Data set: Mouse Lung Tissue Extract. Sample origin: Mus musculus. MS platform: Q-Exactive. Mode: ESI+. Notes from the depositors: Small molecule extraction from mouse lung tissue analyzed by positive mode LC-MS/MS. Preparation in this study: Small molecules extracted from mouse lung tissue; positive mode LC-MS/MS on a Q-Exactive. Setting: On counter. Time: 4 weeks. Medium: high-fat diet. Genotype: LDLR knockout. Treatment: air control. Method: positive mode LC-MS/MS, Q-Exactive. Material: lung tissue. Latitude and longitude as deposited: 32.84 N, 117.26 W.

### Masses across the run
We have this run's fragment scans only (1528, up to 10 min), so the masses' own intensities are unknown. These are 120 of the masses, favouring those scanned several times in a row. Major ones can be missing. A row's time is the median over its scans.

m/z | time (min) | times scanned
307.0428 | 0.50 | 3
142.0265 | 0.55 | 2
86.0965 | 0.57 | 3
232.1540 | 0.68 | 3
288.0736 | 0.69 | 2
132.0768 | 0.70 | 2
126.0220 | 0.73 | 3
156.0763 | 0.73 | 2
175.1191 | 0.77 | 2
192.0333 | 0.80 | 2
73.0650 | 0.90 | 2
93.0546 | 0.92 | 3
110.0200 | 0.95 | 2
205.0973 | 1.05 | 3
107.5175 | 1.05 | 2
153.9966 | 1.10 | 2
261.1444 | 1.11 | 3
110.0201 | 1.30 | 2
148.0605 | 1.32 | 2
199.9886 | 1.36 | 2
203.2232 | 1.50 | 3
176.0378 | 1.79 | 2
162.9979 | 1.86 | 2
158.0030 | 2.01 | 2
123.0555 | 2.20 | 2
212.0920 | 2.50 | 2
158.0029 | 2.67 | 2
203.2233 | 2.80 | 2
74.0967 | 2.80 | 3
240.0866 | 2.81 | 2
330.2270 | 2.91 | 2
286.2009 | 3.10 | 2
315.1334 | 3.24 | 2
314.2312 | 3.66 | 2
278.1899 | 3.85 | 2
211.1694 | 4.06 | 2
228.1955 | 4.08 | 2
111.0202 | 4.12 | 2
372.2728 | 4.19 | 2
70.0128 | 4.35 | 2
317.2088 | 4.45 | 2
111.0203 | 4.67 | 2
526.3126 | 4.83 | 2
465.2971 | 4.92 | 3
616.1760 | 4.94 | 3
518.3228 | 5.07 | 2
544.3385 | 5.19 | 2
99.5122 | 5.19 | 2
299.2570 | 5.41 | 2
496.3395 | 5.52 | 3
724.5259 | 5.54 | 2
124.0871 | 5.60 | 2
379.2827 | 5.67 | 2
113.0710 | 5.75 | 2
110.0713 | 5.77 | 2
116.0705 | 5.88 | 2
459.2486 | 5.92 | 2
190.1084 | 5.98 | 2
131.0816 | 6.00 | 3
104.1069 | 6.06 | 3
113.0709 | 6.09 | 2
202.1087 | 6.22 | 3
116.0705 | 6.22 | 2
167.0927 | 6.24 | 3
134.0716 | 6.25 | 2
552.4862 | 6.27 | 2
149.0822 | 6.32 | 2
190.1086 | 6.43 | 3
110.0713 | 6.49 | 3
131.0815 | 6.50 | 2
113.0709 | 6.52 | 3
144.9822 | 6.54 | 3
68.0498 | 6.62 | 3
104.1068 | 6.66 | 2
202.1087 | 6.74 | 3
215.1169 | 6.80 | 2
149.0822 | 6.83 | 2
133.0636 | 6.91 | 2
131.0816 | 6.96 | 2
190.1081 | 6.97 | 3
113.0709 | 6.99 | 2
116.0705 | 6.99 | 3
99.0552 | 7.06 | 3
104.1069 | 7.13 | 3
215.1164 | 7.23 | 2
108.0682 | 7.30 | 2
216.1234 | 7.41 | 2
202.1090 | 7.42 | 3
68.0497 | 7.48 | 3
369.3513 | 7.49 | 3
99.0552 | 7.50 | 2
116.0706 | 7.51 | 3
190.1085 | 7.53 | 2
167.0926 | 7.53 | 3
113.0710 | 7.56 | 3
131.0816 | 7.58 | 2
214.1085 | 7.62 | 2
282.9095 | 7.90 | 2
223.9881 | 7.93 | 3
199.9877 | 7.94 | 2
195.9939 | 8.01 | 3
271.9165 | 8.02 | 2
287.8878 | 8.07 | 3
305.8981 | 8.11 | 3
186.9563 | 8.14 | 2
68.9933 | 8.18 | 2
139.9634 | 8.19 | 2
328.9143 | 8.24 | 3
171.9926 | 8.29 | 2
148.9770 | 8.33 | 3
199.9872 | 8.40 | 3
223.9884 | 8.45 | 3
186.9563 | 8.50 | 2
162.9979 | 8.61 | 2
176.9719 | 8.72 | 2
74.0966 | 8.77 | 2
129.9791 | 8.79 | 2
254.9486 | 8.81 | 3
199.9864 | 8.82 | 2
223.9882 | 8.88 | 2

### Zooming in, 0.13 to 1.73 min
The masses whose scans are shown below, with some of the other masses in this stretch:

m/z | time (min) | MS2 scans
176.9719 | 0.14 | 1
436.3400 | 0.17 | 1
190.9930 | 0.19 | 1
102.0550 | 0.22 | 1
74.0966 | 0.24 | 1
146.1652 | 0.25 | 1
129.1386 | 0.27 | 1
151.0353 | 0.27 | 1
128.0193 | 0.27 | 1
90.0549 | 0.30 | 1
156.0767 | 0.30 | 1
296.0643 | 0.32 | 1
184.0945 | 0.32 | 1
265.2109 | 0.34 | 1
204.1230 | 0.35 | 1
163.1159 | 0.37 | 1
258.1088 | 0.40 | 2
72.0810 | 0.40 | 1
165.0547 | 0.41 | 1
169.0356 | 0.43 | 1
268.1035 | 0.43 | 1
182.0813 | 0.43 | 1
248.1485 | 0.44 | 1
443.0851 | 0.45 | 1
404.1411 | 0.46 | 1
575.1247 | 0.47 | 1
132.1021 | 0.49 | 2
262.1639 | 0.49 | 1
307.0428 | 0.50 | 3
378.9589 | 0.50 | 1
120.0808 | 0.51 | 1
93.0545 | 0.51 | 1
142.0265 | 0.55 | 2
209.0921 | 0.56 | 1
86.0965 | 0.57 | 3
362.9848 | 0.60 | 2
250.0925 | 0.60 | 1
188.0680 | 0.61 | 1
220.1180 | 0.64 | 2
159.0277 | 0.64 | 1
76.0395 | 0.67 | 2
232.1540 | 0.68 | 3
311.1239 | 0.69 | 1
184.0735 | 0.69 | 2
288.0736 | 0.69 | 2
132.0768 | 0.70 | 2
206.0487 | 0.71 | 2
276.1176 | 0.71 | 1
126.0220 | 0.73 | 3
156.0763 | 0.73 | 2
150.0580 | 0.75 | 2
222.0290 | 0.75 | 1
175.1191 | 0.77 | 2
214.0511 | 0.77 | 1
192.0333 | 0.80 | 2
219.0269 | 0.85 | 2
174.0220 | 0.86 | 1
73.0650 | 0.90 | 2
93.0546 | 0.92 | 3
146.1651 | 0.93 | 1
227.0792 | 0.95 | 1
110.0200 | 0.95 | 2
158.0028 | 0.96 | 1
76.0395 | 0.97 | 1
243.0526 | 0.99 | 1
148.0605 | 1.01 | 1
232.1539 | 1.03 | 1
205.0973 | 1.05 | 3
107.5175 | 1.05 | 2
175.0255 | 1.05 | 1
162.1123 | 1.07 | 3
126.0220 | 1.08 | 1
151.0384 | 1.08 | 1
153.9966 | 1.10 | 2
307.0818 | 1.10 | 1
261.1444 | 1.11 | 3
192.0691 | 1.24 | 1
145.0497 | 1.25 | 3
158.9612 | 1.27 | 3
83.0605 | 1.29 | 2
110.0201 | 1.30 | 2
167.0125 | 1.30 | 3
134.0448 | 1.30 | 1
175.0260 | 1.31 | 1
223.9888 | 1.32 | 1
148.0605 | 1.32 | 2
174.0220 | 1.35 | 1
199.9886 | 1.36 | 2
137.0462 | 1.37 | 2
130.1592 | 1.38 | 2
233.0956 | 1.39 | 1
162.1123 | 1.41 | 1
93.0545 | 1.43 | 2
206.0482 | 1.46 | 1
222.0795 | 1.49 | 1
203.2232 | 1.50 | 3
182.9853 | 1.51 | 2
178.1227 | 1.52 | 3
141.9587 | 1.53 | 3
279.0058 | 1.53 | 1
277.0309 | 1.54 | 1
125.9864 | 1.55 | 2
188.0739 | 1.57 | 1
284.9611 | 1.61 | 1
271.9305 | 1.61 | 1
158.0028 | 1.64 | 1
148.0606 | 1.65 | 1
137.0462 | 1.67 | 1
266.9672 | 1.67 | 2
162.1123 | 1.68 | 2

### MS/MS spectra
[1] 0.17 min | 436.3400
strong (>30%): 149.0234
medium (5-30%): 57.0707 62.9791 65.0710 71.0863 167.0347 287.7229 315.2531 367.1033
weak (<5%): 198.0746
Likely formula C26H42O4 ([M+NH4]+, ion C26H46NO4+). Likely class: Benzene and substituted derivatives.
Assigned peaks:
  57.0707 C4H9+
  71.0863 C5H11+
  149.0234 C8H5O3+
  167.0347 C8H7O4+
  198.0746 C9H12NO4+
  315.2531 C18H35O4+
Ranked candidates for C26H42O4 [M+NH4]+:
  Dinonyl phthalate, CCCCCCCCCOC(=O)c1ccccc1C(=O)OCCCCCCCCC: 0.11
  Octyl decyl phthalate, CCCCCCCCCCOC(=O)c1ccccc1C(=O)OCCCCCCCC: 0.05
  1-O-heptyl 2-O-undecyl benzene-1,2-dicarboxylate, CCCCCCCCCCCOC(=O)c1ccccc1C(=O)OCCCCCCC: 0.04
  bis(2-ethylheptyl) benzene-1,2-dicarboxylate, CCCCCC(CC)COC(=O)c1ccccc1C(=O)OCC(CC)CCCCC: 0.03
  not listed: 0.77

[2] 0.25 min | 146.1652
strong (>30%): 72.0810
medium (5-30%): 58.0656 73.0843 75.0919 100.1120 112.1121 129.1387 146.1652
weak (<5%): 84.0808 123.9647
Neutral formula C7H19N3 ([M+H]+); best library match spermidine, SMILES NCCCCNCCCN. (Organic nitrogen compounds / Organonitrogen compounds).
Assigned peaks:
  58.0656 C3H8N+ loss of C4H12N2
  72.0810 C4H10N+ loss of C3H10N2
  75.0919 C3H11N2+ loss of C4H9N
  129.1387 C7H17N2+ loss of NH3
  146.1652 C7H20N3+ precursor

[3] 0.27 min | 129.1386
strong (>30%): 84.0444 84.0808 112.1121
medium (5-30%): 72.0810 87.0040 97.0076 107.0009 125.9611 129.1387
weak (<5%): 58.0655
Elutes with scan 2, and the two masses fit one molecule, C7H19N3, as [M+H]+ there and [M+H-NH3]+ here. That would make the ion C7H17N2+.
Assigned peaks:
  58.0655 C3H8N+ loss of C4H9N
  72.0810 C4H10N+ loss of C3H7N
  84.0808 C5H10N+ loss of C2H7N
  112.1121 C7H14N+ loss of NH3
  129.1387 C7H17N2+ precursor

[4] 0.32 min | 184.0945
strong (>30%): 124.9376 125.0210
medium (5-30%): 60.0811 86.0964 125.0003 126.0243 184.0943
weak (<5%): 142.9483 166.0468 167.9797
Likely formula C7H15NO3 ([M+Na]+, ion C7H15NNaO3+). Another ion of the same compound would help confirm this.
Assigned peaks:
  60.0811 C3H10N+
  86.0964 C5H12N+ loss of C2H3NaO3
  125.0210 C4H6NaO3+ loss of C3H9N
  184.0943 C7H15NNaO3+ precursor

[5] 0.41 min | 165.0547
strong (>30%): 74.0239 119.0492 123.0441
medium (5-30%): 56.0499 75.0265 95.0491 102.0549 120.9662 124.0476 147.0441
Ion formula C9H9O3+; adduct and structure open.
Assigned peaks:
  95.0491 C6H7O+ loss of C3H2O2
  119.0492 C8H7O+ loss of CH2O2
  123.0441 C7H7O2+ loss of C2H2O
  147.0441 C9H7O2+ loss of H2O

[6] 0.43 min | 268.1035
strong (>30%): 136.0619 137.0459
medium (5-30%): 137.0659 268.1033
C10H13N5O4, seen as [M+H]+; assigned to Adenosine, Nc1ncnc2c1ncn2C1OC(CO)C(O)C1O. Likely class: Purine nucleosides.
Assigned peaks:
  136.0619 C5H6N5+ protonated adenine
  137.0459 C5H5N4O+
  268.1033 C10H14N5O4+ precursor
Ranked candidates for C10H13N5O4 [M+H]+:
  Adenosine, Nc1ncnc2c1ncn2C1OC(CO)C(O)C1O: 0.92
  not listed: 0.08

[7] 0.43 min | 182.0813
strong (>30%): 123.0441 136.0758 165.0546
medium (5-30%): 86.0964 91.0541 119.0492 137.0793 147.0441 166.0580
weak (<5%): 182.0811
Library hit: Tyrosine; C9H11NO3; [M+H]+; C(N)(Cc1ccc(O)cc1)C(=O)O. Compound class: Organic acids and derivatives / Carboxylic acids and derivatives.
Assigned peaks:
  91.0541 C7H7+ loss of C2H5NO3
  119.0492 C8H7O+ loss of CH5NO2
  123.0441 C7H7O2+ loss of C2H5NO
  136.0758 C8H10NO+ loss of CH2O2
  147.0441 C9H7O2+ loss of H2O + NH3
  165.0546 C9H9O3+ loss of NH3
  182.0811 C9H12NO3+ precursor

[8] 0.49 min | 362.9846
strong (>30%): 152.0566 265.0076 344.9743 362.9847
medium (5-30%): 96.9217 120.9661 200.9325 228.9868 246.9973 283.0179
Likely formula C6H14O12P2 ([M+Na]+, ion C6H14NaO12P2+). Likely class: Organooxygen compounds.
Assigned peaks:
  200.9325 H4NaO7P2+
  228.9868 CH11O9P2+
  265.0076 C6H11NaO8P+ loss of H3PO4
  283.0179 C6H13NaO9P+ loss of HPO3
  344.9743 C6H12NaO11P2+ loss of H2O
  362.9847 C6H14NaO12P2+ precursor
Ranked candidates for C6H14O12P2 [M+Na]+:
  1,6-di-O-phosphono-fructose, O=C(COP(=O)(O)O)C(O)C(O)C(O)COP(=O)(O)O: 0.43
  O=P(O)(O)OCC1OC(O)(CO)C(OP(=O)(O)O)C1O: 0.06
  Fosfructose, O=P(O)(O)OCC1OC(O)(COP(=O)(O)O)C(O)C1O: 0.06
  O=CC(O)(COP(=O)(O)O)C(O)C(O)COP(=O)(O)O: 0.06
  O=C(COP(=O)(O)O)C(O)C(O)C(CO)OP(=O)(O)O: 0.03
  not listed: 0.36

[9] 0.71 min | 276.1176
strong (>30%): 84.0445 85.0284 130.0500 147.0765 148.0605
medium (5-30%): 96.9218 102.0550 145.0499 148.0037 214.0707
Ion formula C10H18N3O6+; adduct and structure open. Likely class: Carboxylic acids and derivatives.
Assigned peaks:
  84.0445 C4H6NO+
  85.0284 C4H5O2+
  102.0550 C4H8NO2+
  130.0500 C5H8NO3+
  145.0499 C6H9O4+
  147.0765 C5H11N2O3+
  148.0605 C5H10NO4+
  214.0707 C9H12NO5+ loss of CH6N2O

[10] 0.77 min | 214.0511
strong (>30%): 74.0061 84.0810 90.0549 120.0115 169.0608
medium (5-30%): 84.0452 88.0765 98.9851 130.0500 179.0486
Best ion formula, uncertain: C7H13NNaO3S+. Another ion of the same compound would help confirm this.
Assigned peaks:
  74.0061 C2H4NS+
  84.0452 C4H6NO+
  84.0810 C5H10N+
  88.0765 C4H10NO+
  90.0549 C3H8NO2+
  120.0115 C3H6NO2S+ loss of C4H7NaO
  130.0500 C5H8NO3+ loss of C2H5NaS

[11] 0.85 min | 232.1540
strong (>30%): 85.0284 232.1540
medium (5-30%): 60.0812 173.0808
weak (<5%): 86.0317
CAR 4:0, C11H21NO4, [M+H]+ (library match). Belongs to acylcarnitine.
Assigned peaks:
  60.0812 C3H10N+
  85.0284 C4H5O2+
  173.0808 C8H13O4+ loss of C3H9N
  232.1540 C11H22NO4+ precursor

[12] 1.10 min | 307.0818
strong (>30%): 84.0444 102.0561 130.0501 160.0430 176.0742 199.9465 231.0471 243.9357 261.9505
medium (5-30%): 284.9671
Small ions: 130.0501 C5H8NO3+, 102.0561 C4H8NO2+, 84.0444 C4H6NO+. Commonly read as 84.0444 (glutamate or glutamine fragment), though other structures fit.

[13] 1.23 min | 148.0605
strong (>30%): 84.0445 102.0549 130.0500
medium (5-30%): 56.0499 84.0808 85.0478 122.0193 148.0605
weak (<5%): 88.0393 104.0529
C5H9NO4, seen as [M+H]+; assigned to glutamic acid, NC(CCC(=O)O)C(=O)O. Likely class: Carboxylic acids and derivatives.
Assigned peaks:
  56.0499 C3H6N+ loss of C2H4O4
  84.0445 C4H6NO+ loss of CH2O2 + H2O
  88.0393 C3H6NO2+ loss of C2H4O2
  102.0549 C4H8NO2+ loss of CH2O2
  130.0500 C5H8NO3+ loss of H2O
  148.0605 C5H10NO4+ precursor
Ranked candidates for C5H9NO4 [M+H]+:
  glutamic acid, NC(CCC(=O)O)C(=O)O: 0.91
  not listed: 0.09

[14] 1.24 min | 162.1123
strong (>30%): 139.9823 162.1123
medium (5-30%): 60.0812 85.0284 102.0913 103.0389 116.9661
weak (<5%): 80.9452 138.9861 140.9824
Ion formula C7H16NO3+; adduct and structure open.

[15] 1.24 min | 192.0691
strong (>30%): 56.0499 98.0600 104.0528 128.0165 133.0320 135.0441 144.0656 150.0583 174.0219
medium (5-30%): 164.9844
Level 2: N-acetyl-dl-methionine | C7H13NO3S | [M+H]+ | CSCCC(NC(C)=O)C(=O)O A positional isomer or stereoisomer could give the same spectrum. (Carboxylic acids and derivatives).
Assigned peaks:
  56.0499 C3H6N+
  98.0600 C5H8NO+ loss of C2H6O2S
  104.0528 C4H10NS+ loss of C3H4O3
  128.0165 C5H6NOS+
  133.0320 C5H9O2S+ loss of C2H5NO
  144.0656 C6H10NO3+ loss of CH4S
  150.0583 C5H12NO2S+ loss of C2H2O

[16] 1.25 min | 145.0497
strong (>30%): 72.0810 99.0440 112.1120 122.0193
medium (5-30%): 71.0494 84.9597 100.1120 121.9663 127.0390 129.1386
Ion formula C6H9O4+; adduct and structure open. Much of the strong signal is not assigned to this ion.

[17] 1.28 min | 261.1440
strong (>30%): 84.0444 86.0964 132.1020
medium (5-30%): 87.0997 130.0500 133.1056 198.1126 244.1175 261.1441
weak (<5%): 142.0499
Neutral formula C11H20N2O5 ([M+H]+); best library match gamma-Glutamylleucine, SMILES CC(C)CC(NC(=O)CCC(N)C(=O)O)C(=O)O. A positional isomer or stereoisomer could give the same spectrum. Compound class: Organic acids and derivatives / Carboxylic acids and derivatives.
Assigned peaks:
  84.0444 C4H6NO+
  86.0964 C5H12N+
  130.0500 C5H8NO3+
  132.1020 C6H14NO2+
  142.0499 C6H8NO3+
  198.1126 C10H16NO3+ loss of CH5NO2
  244.1175 C11H18NO5+ loss of NH3
  261.1441 C11H21N2O5+ precursor

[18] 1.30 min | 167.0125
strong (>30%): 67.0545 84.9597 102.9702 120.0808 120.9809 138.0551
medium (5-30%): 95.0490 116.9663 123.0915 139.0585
Reads as inorganic or metal-containing ion.

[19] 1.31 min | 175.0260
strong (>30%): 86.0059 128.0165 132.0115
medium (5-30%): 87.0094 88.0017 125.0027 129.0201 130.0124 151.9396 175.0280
Best ion formula, uncertain: C6H8NO3S+. The selected precursor is its M+1 isotope peak.

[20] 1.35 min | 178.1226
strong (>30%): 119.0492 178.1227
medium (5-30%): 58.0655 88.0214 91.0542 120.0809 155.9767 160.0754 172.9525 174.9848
Ion formula C11H16NO+; adduct and structure open. Likely class: Benzene and substituted derivatives.
Assigned peaks:
  58.0655 C3H8N+
  91.0542 C7H7+ loss of C4H9NO
  119.0492 C8H7O+ loss of C3H9N
  120.0809 C8H10N+ loss of C3H6O
  178.1227 C11H16NO+ precursor
Ranked candidates for C11H16NO [M]+:
  (2-formylphenyl)methyl-trimethylazanium, C[N+](C)(C)Cc1ccccc1C=O: 0.28
  (3-formylphenyl)methyl-trimethylazanium, C[N+](C)(C)Cc1cccc(C=O)c1: 0.22
  trimethyl(phenacyl)azanium, C[N+](C)(C)CC(=O)c1ccccc1: 0.10
  not listed: 0.40

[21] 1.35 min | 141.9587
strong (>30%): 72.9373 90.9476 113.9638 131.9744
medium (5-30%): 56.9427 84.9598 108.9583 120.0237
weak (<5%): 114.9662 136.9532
Reads as inorganic or metal-containing ion.

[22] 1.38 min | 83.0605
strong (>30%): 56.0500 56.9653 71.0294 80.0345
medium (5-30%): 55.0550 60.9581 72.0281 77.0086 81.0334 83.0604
Losses from the precursor: HCN to 56.0500. Small ions: 56.0500 C3H6N+, 55.0550 C4H7+.

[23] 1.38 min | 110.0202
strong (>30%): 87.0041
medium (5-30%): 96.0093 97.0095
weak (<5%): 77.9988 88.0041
Reads as inorganic or metal-containing ion. This scan alone may not settle the call.

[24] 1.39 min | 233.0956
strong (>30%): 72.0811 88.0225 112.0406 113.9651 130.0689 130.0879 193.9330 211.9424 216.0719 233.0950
Likely formula C9H16N2O3S ([M+H]+, ion C9H17N2O3S+). Likely class: Carboxylic acids and derivatives.
Assigned peaks:
  72.0811 C4H10N+
  88.0225 C3H6NS+
  112.0406 C5H6NO2+
  113.9651 C3NO2S+
  130.0689 C6H12NS+
  233.0950 C9H17N2O3S+ precursor
Ranked candidates for C9H16N2O3S [M+H]+:
  CCCC1NC(C(=O)NCC(=O)O)CS1 (in silico): 0.13
  CC(C)C1NC(C(=O)NCC(=O)O)CS1 (in silico): 0.03
  not listed: 0.84

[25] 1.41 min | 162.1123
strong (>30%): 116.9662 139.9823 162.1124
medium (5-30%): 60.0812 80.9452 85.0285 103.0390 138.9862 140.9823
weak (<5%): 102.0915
Ion formula C7H16NO3+; adduct and structure open. Much of the strong signal is not assigned to this ion.

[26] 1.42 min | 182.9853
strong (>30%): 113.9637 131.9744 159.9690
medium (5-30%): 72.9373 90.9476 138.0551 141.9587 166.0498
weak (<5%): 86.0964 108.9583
Reads as inorganic or metal-containing ion.

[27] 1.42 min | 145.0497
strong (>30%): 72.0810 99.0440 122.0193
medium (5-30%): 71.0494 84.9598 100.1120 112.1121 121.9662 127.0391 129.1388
Ion formula C6H9O4+; adduct and structure open. Much of the strong signal is not assigned to this ion.

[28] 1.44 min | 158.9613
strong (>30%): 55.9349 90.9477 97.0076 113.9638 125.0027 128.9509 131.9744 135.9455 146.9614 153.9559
Reads as salt cluster ion.

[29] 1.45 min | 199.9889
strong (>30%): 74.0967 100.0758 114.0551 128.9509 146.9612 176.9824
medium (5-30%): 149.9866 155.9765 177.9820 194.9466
Reads as inorganic or metal-containing ion.

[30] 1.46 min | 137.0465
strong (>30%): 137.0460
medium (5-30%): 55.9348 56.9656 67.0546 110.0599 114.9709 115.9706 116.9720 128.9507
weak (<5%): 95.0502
Best ion formula, uncertain: C5H5N4O+.

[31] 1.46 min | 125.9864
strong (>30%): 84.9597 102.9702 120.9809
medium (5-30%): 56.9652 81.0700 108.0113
Likely calcium adduct ion: CaC3H4NO2+.

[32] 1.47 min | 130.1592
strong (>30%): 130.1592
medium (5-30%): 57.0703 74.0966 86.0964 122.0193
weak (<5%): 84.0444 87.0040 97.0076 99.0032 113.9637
Ion formula C8H20N+; adduct and structure open. Likely class: Organonitrogen compounds.
Assigned peaks:
  57.0703 C4H9+ loss of C4H11N
  74.0966 C4H12N+ loss of C4H8
  86.0964 C5H12N+ loss of C3H8
  130.1592 C8H20N+ precursor

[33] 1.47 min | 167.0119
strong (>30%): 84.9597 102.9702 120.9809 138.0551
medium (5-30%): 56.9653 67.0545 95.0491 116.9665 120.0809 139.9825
Reads as inorganic or metal-containing ion.

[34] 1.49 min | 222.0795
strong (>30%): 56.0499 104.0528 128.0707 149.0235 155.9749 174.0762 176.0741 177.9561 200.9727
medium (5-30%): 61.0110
Likely formula C8H15NO4S ([M+H]+, ion C8H16NO4S+). Likely class: Carboxylic acids and derivatives.
Assigned peaks:
  56.0499 C3H6N+
  61.0110 C2H5S+
  104.0528 C4H10NS+
  128.0707 C6H10NO2+ loss of C2H6O2S
  174.0762 C7H12NO4+ loss of CH4S
  176.0741 C7H14NO2S+ loss of CH2O2
Ranked candidates for C8H15NO4S [M+H]+:
  N-lactoyl-Methionine, CSCCC(NC(=O)C(C)O)C(=O)O: 0.43
  not listed: 0.57

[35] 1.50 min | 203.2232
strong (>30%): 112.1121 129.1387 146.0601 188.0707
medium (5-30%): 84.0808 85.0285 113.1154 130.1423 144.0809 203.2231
C10H26N4, seen as [M+H]+; assigned to Spermine, NCCCNCCCCNCCCN. Much of the strong signal is not assigned to this ion.

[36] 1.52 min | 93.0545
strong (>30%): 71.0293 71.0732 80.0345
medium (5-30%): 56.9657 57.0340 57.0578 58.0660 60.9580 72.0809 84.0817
Ion formula C3H9O3+; adduct and structure open. Much of the strong signal is not assigned to this ion.

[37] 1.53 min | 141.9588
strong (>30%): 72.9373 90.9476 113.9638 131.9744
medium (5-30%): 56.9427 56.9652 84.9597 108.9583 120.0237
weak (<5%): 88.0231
Reads as inorganic or metal-containing ion.

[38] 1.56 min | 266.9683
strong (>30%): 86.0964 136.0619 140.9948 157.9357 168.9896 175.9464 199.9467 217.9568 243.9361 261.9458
No annotation.

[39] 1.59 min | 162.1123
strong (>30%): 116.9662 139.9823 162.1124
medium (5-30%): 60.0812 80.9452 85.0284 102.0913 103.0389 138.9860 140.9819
Ion formula C7H16NO3+; adduct and structure open. Much of the strong signal is not assigned to this ion.

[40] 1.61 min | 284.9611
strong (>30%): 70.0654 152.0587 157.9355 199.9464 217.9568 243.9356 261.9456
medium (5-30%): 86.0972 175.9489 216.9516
Small ions: 70.0654 C4H8N+. Commonly read as 70.0654 (proline immonium), though other structures fit.

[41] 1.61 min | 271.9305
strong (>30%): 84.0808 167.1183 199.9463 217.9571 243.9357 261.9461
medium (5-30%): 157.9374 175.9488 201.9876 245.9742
Losses from the precursor: CO to 243.9357.

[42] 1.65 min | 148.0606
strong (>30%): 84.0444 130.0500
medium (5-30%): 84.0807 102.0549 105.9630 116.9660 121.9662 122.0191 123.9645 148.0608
[M+H]+ of C5H9NO4, probably glutamic acid, NC(CCC(=O)O)C(=O)O. Likely class: Carboxylic acids and derivatives.
Assigned peaks:
  84.0444 C4H6NO+ loss of CH2O2 + H2O
  102.0549 C4H8NO2+ loss of CH2O2
  130.0500 C5H8NO3+ loss of H2O
  148.0608 C5H10NO4+ precursor
Ranked candidates for C5H9NO4 [M+H]+:
  glutamic acid, NC(CCC(=O)O)C(=O)O: 0.88
  not listed: 0.12

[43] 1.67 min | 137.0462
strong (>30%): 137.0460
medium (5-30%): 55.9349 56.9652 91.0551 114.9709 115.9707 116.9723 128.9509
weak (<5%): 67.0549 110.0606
Best ion formula, uncertain: C5H5N4O+.

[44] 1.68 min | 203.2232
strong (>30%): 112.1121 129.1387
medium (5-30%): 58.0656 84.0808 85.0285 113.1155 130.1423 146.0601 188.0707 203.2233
C10H26N4, seen as [M+H]+; assigned to Spermine, NCCCNCCCCNCCCN. Much of the strong signal is not assigned to this ion.

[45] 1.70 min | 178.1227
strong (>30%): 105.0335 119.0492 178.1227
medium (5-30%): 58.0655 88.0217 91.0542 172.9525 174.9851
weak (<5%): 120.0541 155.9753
Ion formula C11H16NO+; adduct and structure open.
Assigned peaks:
  58.0655 C3H8N+
  91.0542 C7H7+ loss of C4H9NO
  105.0335 C7H5O+ loss of C4H11N
  119.0492 C8H7O+ loss of C3H9N
  178.1227 C11H16NO+ precursor

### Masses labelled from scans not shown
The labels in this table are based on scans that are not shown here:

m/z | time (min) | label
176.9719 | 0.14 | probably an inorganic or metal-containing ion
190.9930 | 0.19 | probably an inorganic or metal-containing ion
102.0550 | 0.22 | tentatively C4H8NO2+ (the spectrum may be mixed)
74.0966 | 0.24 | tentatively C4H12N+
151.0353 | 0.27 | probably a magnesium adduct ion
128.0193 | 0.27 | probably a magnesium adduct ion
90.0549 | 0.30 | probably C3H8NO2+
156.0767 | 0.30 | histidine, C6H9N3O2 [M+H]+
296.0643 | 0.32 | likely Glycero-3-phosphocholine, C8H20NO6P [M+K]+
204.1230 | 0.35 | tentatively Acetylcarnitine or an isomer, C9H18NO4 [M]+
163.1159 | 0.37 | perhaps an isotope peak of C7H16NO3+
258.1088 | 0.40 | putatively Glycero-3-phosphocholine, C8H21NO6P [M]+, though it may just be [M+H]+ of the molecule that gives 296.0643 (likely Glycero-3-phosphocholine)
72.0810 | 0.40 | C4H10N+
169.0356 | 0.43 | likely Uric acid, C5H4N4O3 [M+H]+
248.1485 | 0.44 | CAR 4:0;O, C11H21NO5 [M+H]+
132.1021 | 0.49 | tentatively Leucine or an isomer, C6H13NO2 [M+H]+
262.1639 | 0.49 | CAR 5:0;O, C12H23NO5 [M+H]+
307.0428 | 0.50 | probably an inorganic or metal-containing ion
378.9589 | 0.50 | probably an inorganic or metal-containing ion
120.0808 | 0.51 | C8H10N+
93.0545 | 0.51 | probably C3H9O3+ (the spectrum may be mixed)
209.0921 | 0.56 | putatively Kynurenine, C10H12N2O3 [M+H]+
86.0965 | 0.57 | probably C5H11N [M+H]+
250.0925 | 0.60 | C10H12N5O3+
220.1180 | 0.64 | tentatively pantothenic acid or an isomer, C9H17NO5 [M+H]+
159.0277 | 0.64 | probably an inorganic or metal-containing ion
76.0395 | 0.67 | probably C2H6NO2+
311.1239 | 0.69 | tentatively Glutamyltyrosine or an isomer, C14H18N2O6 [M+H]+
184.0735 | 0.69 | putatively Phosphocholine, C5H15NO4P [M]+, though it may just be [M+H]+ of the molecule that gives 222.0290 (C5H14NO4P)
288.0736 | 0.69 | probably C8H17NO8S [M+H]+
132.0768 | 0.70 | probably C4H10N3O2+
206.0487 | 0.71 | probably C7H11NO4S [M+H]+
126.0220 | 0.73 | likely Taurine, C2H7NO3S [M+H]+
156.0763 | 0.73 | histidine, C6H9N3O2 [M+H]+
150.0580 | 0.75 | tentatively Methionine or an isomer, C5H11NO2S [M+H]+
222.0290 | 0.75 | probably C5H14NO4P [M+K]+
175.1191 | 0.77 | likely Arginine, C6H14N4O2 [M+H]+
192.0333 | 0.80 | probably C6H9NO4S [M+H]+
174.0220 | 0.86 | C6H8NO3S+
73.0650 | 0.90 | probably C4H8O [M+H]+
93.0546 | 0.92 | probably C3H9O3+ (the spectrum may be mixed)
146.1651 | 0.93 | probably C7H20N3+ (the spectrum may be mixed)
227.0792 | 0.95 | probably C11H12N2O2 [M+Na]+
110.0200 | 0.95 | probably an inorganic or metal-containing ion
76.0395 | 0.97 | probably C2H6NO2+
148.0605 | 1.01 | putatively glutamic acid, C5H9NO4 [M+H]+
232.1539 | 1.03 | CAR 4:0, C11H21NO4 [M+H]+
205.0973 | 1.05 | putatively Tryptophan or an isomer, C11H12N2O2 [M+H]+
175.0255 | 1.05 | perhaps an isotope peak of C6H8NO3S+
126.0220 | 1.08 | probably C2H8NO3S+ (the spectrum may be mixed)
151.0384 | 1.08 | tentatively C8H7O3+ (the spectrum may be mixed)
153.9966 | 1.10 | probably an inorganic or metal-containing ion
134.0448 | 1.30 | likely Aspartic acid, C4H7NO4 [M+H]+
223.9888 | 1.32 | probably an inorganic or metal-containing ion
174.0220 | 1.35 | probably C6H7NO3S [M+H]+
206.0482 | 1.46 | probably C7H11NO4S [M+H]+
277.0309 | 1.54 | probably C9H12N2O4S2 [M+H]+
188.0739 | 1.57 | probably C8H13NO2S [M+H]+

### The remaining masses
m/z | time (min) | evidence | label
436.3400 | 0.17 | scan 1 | probably C26H42O4 [M+NH4]+
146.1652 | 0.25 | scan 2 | putatively spermidine, C7H19N3 [M+H]+
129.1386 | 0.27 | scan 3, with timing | probably [M+H-NH3]+ of the molecule that gives 146.1652 (putatively spermidine)
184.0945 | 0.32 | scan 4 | probably C7H15NO3 [M+Na]+
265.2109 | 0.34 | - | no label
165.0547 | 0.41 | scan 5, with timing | probably [M+H-NH3]+ of the molecule that gives 182.0813 (putatively Tyrosine)
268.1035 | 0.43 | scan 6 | Adenosine, C10H13N5O4 [M+H]+
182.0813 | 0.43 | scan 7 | putatively Tyrosine, C9H11NO3 [M+H]+
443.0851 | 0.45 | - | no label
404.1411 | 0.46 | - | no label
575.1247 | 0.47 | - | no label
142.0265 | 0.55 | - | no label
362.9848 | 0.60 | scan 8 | probably C6H14O12P2 [M+Na]+
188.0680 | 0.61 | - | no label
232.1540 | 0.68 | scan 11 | putatively CAR 4:0, C11H21NO4 [M+H]+
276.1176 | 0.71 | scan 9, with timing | C10H18N3O6+, though it may just be [M+2Na-H]+ of the molecule that gives 232.1540 (putatively CAR 4:0)
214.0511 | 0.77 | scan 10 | tentatively C7H13NNaO3S+
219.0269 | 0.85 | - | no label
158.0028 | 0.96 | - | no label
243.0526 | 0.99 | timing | probably [M+K]+ of the molecule that gives 205.0973 (putatively Tryptophan or an isomer)
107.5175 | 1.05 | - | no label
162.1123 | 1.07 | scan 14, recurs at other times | probably C7H16NO3+ (perhaps background, or a peak's tail)
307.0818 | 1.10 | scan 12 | no label
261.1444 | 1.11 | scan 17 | putatively gamma-Glutamylleucine or an isomer, C11H20N2O5 [M+H]+
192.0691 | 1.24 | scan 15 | putatively N-acetyl-dl-methionine, C7H13NO3S [M+H]+
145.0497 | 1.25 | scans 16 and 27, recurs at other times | probably C6H9O4+ (the spectrum may be mixed) (perhaps background, or a peak's tail)
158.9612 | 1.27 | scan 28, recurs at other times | probably a salt cluster ion (perhaps background, or a peak's tail)
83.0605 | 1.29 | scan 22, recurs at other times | no label (perhaps background, or a peak's tail)
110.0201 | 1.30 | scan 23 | probably an inorganic or metal-containing ion
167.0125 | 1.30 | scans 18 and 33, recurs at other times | probably an inorganic or metal-containing ion (perhaps background, or a peak's tail)
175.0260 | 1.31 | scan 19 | perhaps an isotope peak of C6H8NO3S+
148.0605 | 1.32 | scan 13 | glutamic acid, C5H9NO4 [M+H]+
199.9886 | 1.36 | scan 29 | probably an inorganic or metal-containing ion
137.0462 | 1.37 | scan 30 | tentatively C5H5N4O+
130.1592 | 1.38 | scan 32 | C8H20N+
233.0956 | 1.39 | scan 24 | probably C9H16N2O3S [M+H]+
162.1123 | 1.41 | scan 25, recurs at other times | probably C7H16NO3+ (the spectrum may be mixed) (perhaps background, or a peak's tail)
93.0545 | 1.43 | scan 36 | probably C3H9O3+ (the spectrum may be mixed)
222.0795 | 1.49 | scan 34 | probably C8H15NO4S [M+H]+
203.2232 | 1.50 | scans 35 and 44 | likely Spermine, C10H26N4 [M+H]+ (the spectrum may be mixed)
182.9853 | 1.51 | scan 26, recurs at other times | probably an inorganic or metal-containing ion (perhaps background, or a peak's tail)
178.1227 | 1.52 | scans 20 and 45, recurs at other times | C11H16NO+ (perhaps background, or a peak's tail)
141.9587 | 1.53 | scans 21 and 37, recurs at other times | probably an inorganic or metal-containing ion (perhaps background, or a peak's tail)
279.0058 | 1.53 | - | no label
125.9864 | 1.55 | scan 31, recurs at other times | probably a calcium adduct ion (perhaps background, or a peak's tail)
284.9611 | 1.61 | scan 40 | no label
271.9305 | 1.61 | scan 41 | no label
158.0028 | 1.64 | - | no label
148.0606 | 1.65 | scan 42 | likely glutamic acid, C5H9NO4 [M+H]+
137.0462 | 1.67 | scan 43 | tentatively C5H5N4O+
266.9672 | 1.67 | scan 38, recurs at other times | no label (perhaps background, or a peak's tail)
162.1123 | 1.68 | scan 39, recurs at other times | probably C7H16NO3+ (the spectrum may be mixed) (perhaps background, or a peak's tail)

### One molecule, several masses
- At 0.25 min, 2 masses probably come from one molecule, putatively spermidine (C7H19N3): 146.1652 [M+H]+ and 129.1386 [M+H-NH3]+.
- At 0.43 min, 2 masses probably come from one molecule, putatively Tyrosine (C9H11NO3): 182.0813 [M+H]+ and 165.0547 [M+H-NH3]+.
- At 1.05 min, 2 masses probably come from one molecule, putatively Tryptophan or an isomer (C11H12N2O2): 205.0973 [M+H]+ and 243.0526 [M+K]+.